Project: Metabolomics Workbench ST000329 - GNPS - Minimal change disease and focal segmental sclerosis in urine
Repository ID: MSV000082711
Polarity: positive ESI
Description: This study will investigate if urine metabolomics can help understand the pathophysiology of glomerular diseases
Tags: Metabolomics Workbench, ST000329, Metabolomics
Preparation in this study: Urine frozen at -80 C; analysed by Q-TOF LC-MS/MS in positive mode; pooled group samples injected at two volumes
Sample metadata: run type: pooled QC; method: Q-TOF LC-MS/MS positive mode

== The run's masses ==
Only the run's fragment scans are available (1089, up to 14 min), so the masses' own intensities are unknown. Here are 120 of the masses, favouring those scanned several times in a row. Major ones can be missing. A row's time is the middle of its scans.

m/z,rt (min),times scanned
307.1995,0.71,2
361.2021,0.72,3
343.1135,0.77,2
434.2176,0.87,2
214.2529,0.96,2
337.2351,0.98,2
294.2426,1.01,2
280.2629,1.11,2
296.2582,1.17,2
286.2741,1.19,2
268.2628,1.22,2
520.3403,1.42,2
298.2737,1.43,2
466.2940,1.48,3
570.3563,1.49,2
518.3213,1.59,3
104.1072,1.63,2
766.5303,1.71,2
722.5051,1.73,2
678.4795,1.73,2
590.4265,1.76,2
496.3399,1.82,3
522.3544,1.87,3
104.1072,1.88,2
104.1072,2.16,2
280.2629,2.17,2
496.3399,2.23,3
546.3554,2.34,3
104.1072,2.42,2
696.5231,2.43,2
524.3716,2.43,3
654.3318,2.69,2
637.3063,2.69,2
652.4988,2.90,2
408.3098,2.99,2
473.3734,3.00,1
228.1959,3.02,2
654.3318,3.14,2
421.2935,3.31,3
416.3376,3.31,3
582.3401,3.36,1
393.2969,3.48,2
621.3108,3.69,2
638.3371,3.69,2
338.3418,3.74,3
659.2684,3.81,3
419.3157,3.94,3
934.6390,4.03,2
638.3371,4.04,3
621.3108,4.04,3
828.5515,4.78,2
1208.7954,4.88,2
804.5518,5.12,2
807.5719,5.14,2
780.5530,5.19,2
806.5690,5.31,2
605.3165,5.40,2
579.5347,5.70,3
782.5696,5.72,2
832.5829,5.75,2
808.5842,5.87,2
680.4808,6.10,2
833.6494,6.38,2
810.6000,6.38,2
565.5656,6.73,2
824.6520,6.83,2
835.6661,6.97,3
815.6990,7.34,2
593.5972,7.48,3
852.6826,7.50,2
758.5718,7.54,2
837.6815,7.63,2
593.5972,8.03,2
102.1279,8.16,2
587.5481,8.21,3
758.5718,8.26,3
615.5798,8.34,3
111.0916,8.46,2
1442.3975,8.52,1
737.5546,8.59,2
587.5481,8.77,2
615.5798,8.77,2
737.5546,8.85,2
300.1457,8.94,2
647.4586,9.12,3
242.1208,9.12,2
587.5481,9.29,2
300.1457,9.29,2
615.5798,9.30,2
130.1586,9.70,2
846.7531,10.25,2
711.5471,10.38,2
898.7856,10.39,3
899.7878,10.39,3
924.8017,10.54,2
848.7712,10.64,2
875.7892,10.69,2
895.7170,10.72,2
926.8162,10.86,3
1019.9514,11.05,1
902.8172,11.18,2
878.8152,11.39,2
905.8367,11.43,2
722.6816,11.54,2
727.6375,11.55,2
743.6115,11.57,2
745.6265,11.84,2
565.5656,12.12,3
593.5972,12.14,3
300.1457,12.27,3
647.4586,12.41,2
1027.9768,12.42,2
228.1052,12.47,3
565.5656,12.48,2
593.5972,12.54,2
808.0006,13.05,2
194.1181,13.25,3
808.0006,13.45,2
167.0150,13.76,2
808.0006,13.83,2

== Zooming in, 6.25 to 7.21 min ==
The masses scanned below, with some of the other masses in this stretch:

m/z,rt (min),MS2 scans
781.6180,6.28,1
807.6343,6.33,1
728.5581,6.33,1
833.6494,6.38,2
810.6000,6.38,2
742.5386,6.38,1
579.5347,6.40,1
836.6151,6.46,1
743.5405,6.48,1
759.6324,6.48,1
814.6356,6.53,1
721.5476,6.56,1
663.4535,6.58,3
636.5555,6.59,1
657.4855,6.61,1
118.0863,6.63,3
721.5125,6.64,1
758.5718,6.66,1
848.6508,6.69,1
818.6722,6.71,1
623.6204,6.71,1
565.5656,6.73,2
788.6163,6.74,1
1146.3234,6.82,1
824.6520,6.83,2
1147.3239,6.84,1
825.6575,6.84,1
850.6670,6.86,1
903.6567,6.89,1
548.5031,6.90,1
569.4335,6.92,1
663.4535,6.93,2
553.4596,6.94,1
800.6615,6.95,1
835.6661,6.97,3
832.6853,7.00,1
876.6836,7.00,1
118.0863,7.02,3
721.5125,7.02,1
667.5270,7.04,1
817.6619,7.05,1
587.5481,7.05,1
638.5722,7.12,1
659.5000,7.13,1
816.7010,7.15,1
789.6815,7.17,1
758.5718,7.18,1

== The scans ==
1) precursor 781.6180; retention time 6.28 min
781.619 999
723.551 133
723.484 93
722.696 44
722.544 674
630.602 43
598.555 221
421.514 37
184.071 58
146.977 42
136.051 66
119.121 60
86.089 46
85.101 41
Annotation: Probably SM 38:1;O2, C43H87N2O6P, as [M+Na]+.
Peaks:
  85.101 C6H13+
  722.544 C40H78NNaO6P+ (loss of C3H9N)
  781.619 C43H87N2NaO6P+ precursor

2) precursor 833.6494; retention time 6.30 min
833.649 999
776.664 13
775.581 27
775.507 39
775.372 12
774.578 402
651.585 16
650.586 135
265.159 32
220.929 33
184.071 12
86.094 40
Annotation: Ion formula probably C47H91N2NaO6P+. A better scan would help confirm this.

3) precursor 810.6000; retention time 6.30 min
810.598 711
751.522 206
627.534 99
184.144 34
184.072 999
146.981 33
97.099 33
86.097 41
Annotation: Ion formula C44H86NNaO8P+; adduct and structure open.
Peaks:
  86.097 C5H12N+
  627.534 C41H71O4+
  751.522 C41H77NaO8P+ (loss of C3H9N)
  810.598 C44H86NNaO8P+ precursor

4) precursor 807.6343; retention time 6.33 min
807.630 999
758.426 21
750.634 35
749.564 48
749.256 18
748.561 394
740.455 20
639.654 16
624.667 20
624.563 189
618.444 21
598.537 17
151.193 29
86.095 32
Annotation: Likely formula C45H89N2O6P ([M+Na]+, ion C45H89N2NaO6P+).
Peaks:
  86.095 C5H12N+
  748.561 C42H80NNaO6P+ (loss of C3H9N)
  807.630 C45H89N2NaO6P+ precursor

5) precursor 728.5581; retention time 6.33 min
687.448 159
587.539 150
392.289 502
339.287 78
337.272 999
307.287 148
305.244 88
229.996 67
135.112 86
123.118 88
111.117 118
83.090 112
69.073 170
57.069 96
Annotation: Likely formula C41H78NO7P ([M+H]+, ion C41H79NO7P+).
Peaks:
  57.069 C4H9+
  111.117 C8H15+
  337.272 C21H37O3+
  339.287 C21H39O3+
  392.289 C20H43NO4P+
  587.539 C39H71O3+

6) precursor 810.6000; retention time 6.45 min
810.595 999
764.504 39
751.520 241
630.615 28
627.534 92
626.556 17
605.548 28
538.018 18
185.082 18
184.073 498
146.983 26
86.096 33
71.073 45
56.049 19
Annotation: Ion formula C44H86NNaO8P+; adduct and structure open.
Peaks:
  86.096 C5H12N+
  146.983 C4H4O4P+
  627.534 C41H71O4+
  751.520 C41H77NaO8P+ (loss of C3H9N)
  810.595 C44H86NNaO8P+ precursor

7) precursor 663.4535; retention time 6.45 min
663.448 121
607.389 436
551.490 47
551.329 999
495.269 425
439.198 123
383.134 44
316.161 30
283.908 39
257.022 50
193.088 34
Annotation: Tentatively Tris(2,4-di-tert-butylphenyl)phosphate, CC(C)(C)c1ccc(OP(=O)(Oc2ccc(C(C)(C)C)cc2C(C)(C)C)Oc2ccc(C(C)(C)C)cc2C(C)(C)C)c(C(C)(C)C)c1 or a related isomer (C42H63O4P, [M+H]+). A better scan would help confirm this.
Peaks:
  551.329 C34H48O4P+
  607.389 C38H56O4P+ (loss of C4H8)
  663.448 C42H64O4P+ precursor
Chance of each structure for C42H63O4P [M+H]+:
  0.38 Tris(2,4-di-tert-butylphenyl)phosphate, CC(C)(C)c1ccc(OP(=O)(Oc2ccc(C(C)(C)C)cc2C(C)(C)C)Oc2ccc(C(C)(C)C)cc2C(C)(C)C)c(C(C)(C)C)c1
  0.03 tris(2,5-ditert-butylphenyl) phosphate, CC(C)(C)c1ccc(C(C)(C)C)c(OP(=O)(Oc2cc(C(C)(C)C)ccc2C(C)(C)C)Oc2cc(C(C)(C)C)ccc2C(C)(C)C)c1
  0.59 something else

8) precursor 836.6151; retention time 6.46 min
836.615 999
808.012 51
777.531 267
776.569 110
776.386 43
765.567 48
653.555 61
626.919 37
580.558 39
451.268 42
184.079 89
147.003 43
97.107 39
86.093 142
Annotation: Ion formula probably C46H88NNaO8P+.

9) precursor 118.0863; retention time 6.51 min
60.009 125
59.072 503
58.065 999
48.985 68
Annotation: Ion formula C5H12NO2+; adduct and structure open. Likely class: Carboxylic acids and derivatives.
Peaks:
  58.065 C3H8N+ (loss of C2H4O2)

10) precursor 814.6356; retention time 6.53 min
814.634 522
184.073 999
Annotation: [M+H]+ of PC 38:2, C46H88NO8P (rule-based lipid annotation). Sum composition; the individual chains are not resolved.
Peaks:
  184.073 C5H15NO4P+
  814.634 C46H89NO8P+ precursor

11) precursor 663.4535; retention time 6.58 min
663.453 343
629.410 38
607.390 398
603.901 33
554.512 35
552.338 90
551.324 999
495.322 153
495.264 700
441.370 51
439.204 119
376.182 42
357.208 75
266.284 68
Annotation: Tentatively Tris(2,4-di-tert-butylphenyl)phosphate, CC(C)(C)c1ccc(OP(=O)(Oc2ccc(C(C)(C)C)cc2C(C)(C)C)Oc2ccc(C(C)(C)C)cc2C(C)(C)C)c(C(C)(C)C)c1 or a related isomer (C42H63O4P, [M+H]+). A better scan would help confirm this.
Peaks:
  495.264 C30H40O4P+
  551.324 C34H48O4P+
  607.390 C38H56O4P+ (loss of C4H8)
  663.453 C42H64O4P+ precursor
Chance of each structure for C42H63O4P [M+H]+:
  0.31 Tris(2,4-di-tert-butylphenyl)phosphate, CC(C)(C)c1ccc(OP(=O)(Oc2ccc(C(C)(C)C)cc2C(C)(C)C)Oc2ccc(C(C)(C)C)cc2C(C)(C)C)c(C(C)(C)C)c1
  0.69 something else

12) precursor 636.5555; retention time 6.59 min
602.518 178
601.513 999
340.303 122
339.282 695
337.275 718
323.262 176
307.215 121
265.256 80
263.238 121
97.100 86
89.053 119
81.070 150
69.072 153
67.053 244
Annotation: Ion formula C39H74NO5+; adduct and structure open.

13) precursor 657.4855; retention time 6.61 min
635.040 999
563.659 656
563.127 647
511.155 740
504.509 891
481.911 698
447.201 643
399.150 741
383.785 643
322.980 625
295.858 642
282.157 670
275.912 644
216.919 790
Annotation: Ion formula C39H70KO5+; adduct and structure open. Another ion of the same compound would help confirm this. Some main peaks are unassigned, so the spectrum may be mixed.

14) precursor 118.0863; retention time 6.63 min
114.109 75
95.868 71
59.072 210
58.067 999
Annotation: Ion formula C5H12NO2+; adduct and structure open. Some main peaks are unassigned, so the spectrum may be mixed.

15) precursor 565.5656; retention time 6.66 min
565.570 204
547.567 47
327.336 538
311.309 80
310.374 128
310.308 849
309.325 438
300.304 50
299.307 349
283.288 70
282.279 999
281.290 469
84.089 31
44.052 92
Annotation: Likely formula C36H72N2O2 ([M+H]+, ion C36H73N2O2+). A better scan would help confirm this.
Peaks:
  282.279 C18H36NO+
  309.325 C20H41N2+
  310.308 C20H40NO+
  327.336 C20H43N2O+
  565.570 C36H73N2O2+ precursor
Chance of each structure for C36H72N2O2 [M+H]+:
  0.15 N-[2-(hexadecanoylamino)ethyl]octadecanamide, CCCCCCCCCCCCCCCCCC(=O)NCCNC(=O)CCCCCCCCCCCCCCC
  0.06 N-[4-(hexadecanoylamino)butyl]hexadecanamide, CCCCCCCCCCCCCCCC(=O)NCCCCNC(=O)CCCCCCCCCCCCCCC
  0.79 something else

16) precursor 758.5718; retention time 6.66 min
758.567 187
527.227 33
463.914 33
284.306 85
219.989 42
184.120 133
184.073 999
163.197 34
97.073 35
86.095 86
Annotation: phosphatidylcholine; PC 34:2; C42H80NO8P; [M+H]+.
Peaks:
  184.073 C5H15NO4P+
  758.567 C42H81NO8P+ precursor

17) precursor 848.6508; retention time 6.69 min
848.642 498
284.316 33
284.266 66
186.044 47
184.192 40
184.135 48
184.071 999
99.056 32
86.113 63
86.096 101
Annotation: Ion formula probably C50H91NO7P+.

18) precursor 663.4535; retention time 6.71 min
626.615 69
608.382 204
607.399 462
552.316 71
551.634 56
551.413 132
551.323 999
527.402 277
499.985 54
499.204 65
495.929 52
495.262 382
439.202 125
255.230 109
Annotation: Ion formula C42H64O4P+; adduct and structure open.

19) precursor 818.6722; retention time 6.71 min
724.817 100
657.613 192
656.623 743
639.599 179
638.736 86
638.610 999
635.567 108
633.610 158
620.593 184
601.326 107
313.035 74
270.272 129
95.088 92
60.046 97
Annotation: Ion formula C46H92NO10+; adduct and structure open.

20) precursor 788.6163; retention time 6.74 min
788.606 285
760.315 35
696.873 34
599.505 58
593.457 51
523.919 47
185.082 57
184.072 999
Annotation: Lipid: PC 36:1 (C44H86NO8P, [M+H]+). Sum composition; the individual chains are not resolved.
Peaks:
  184.072 C5H15NO4P+
  788.606 C44H87NO8P+ precursor

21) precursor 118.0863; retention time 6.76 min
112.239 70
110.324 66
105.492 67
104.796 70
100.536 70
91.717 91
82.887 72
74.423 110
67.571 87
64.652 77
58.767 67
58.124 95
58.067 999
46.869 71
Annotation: Ion formula C5H12NO2+; adduct and structure open. A better scan would help confirm this. Some main peaks are unassigned, so the spectrum may be mixed.

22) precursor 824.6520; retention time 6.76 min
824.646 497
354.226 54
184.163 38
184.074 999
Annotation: Likely formula C48H90NO7P ([M+H]+, ion C48H91NO7P+). Likely class: Glycerophospholipids.

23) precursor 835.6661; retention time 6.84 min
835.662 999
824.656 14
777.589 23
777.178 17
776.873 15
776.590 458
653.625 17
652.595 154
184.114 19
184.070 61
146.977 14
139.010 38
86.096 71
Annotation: Lipid SM 42:2;O2 (C47H93N2O6P, [M+Na]+); chains and positions are not fixed.
Peaks:
  86.096 C5H12N+
  139.010 C3H4N2NaO3+
  776.590 C44H84NNaO6P+ (loss of C3H9N)
  835.662 C47H93N2NaO6P+ precursor

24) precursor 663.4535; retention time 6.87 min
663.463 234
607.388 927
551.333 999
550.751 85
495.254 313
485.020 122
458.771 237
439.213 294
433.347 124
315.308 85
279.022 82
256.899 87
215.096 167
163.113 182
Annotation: Ion formula C42H64O4P+; adduct and structure open.

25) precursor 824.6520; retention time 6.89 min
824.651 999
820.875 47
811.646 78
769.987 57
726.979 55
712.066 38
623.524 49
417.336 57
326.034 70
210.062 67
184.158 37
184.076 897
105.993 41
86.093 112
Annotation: Likely formula C48H90NO7P ([M+H]+, ion C48H91NO7P+).
Peaks:
  184.076 C12H10NO+
  417.336 C27H45O3+
  824.651 C48H91NO7P+ precursor

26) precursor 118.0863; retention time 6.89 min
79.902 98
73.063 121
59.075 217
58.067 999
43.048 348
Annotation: Ion formula C5H12NO2+; adduct and structure open. Some main peaks are unassigned, so the spectrum may be mixed.

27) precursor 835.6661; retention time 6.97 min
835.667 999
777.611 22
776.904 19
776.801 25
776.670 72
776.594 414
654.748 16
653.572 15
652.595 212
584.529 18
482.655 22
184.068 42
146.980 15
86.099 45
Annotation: Ion formula C47H93N2NaO6P+; adduct and structure open.

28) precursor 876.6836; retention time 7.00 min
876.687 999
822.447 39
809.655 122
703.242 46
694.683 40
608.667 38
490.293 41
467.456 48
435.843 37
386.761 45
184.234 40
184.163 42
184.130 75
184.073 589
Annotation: [M+H]+ of PC O-44:6, C52H94NO7P (rule-based lipid annotation). Only the total of carbons and double bonds is known.
Peaks:
  184.073 C5H15NO4P+
  608.667 C41H86NO+
  694.683 C48H88NO+
  876.687 C52H95NO7P+ precursor

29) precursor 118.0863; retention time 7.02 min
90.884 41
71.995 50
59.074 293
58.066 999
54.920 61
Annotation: Ion formula C5H12NO2+; adduct and structure open.

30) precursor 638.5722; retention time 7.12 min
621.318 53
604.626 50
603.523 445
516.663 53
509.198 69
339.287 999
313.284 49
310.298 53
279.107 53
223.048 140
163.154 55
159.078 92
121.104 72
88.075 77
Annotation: Ion formula probably C39H76NO5+.
Peaks:
  339.287 C21H39O3+

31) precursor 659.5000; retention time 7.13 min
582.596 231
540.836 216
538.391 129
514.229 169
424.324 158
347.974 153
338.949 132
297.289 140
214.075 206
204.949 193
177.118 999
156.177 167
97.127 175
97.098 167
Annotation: Ion formula C39H72KO5+; adduct and structure open. Another ion of the same compound would help confirm this. Some main peaks are unassigned, so the spectrum may be mixed.

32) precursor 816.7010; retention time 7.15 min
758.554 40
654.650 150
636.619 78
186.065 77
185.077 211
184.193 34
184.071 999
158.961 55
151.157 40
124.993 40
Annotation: Ion formula probably C47H96N2O6P+. What was isolated is the M+1 isotope of that ion.

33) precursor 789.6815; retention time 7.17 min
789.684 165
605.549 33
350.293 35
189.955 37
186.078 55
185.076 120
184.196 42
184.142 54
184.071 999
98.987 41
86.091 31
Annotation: Level 3: SM 40:0;O2 | C45H93N2O6P | [M+H]+.

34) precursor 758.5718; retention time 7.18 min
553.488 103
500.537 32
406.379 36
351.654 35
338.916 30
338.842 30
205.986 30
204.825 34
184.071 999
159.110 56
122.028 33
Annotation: Lipid: PC 34:2 (C42H80NO8P, [M+H]+). Only the total of carbons and double bonds is known.

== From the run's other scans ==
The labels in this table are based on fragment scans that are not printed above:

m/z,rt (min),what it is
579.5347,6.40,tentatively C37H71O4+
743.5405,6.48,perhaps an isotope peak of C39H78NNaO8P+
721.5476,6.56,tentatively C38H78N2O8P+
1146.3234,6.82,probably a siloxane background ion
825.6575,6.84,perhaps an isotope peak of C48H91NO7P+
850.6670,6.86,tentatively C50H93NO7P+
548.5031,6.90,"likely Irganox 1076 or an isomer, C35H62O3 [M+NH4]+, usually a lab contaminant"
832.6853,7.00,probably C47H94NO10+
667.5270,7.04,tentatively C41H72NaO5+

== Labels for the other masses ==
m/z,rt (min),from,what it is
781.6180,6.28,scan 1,"likely SM 38:1;O2, C43H87N2O6P [M+Na]+"
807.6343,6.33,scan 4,probably C45H89N2O6P [M+Na]+
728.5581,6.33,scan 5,probably C41H78NO7P [M+H]+
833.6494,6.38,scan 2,tentatively C47H91N2NaO6P+
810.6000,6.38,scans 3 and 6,C44H86NNaO8P+
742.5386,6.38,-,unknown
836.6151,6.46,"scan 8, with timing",probably [M+Na]+ of the molecule that gives 814.6356 (PC 38:2)
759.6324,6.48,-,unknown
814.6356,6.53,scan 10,"PC 38:2, C46H88NO8P [M+H]+"
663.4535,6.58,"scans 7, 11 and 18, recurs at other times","tentatively Tris(2,4-di-tert-butylphenyl)phosphate or an isomer, C42H63O4P [M+H]+, usually a lab contaminant (perhaps background, or a peak's tail)"
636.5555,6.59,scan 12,probably C39H74NO5+
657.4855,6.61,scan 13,probably C39H70KO5+ (the spectrum may be mixed)
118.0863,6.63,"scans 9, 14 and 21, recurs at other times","C5H12NO2+ (perhaps background, or a peak's tail)"
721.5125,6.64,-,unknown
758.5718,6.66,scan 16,"PC 34:2, C42H80NO8P [M+H]+"
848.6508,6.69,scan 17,tentatively C50H91NO7P+
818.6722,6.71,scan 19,probably C46H92NO10+
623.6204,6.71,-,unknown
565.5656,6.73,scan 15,probably C36H72N2O2 [M+H]+
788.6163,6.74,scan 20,"PC 36:1, C44H86NO8P [M+H]+"
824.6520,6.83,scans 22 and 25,probably C48H90NO7P [M+H]+
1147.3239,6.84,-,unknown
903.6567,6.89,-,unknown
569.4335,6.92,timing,"probably [M+K]+ of the molecule that gives 548.5031 (likely Irganox 1076 or an isomer), usually a lab contaminant"
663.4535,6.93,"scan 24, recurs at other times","probably C42H64O4P+ (perhaps background, or a peak's tail)"
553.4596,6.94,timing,"probably [M+Na]+ of the molecule that gives 548.5031 (likely Irganox 1076 or an isomer), usually a lab contaminant"
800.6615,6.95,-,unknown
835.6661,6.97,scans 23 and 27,"SM 42:2;O2, C47H93N2O6P [M+Na]+"
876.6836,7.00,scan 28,"PC O-44:6, C52H94NO7P [M+H]+"
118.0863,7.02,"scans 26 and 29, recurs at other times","probably C5H12NO2+ (the spectrum may be mixed) (perhaps background, or a peak's tail)"
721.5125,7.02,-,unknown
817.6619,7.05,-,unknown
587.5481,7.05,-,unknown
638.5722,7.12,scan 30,tentatively C39H76NO5+
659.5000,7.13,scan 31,probably C39H72KO5+ (the spectrum may be mixed)
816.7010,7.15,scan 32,perhaps an isotope peak of C47H96N2O6P+
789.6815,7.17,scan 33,"SM 40:0;O2, C45H93N2O6P [M+H]+"
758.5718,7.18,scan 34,"PC 34:2, C42H80NO8P [M+H]+"

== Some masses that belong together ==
- At 6.53 min, 2 masses probably come from one molecule, PC 38:2 (C46H88NO8P): 814.6356 [M+H]+ and 836.6151 [M+Na]+.
- At 6.90 min, 3 masses probably come from one molecule, likely Irganox 1076 or an isomer (C35H62O3), usually a lab contaminant: 548.5031 [M+NH4]+, 553.4596 [M+Na]+ and 569.4335 [M+K]+.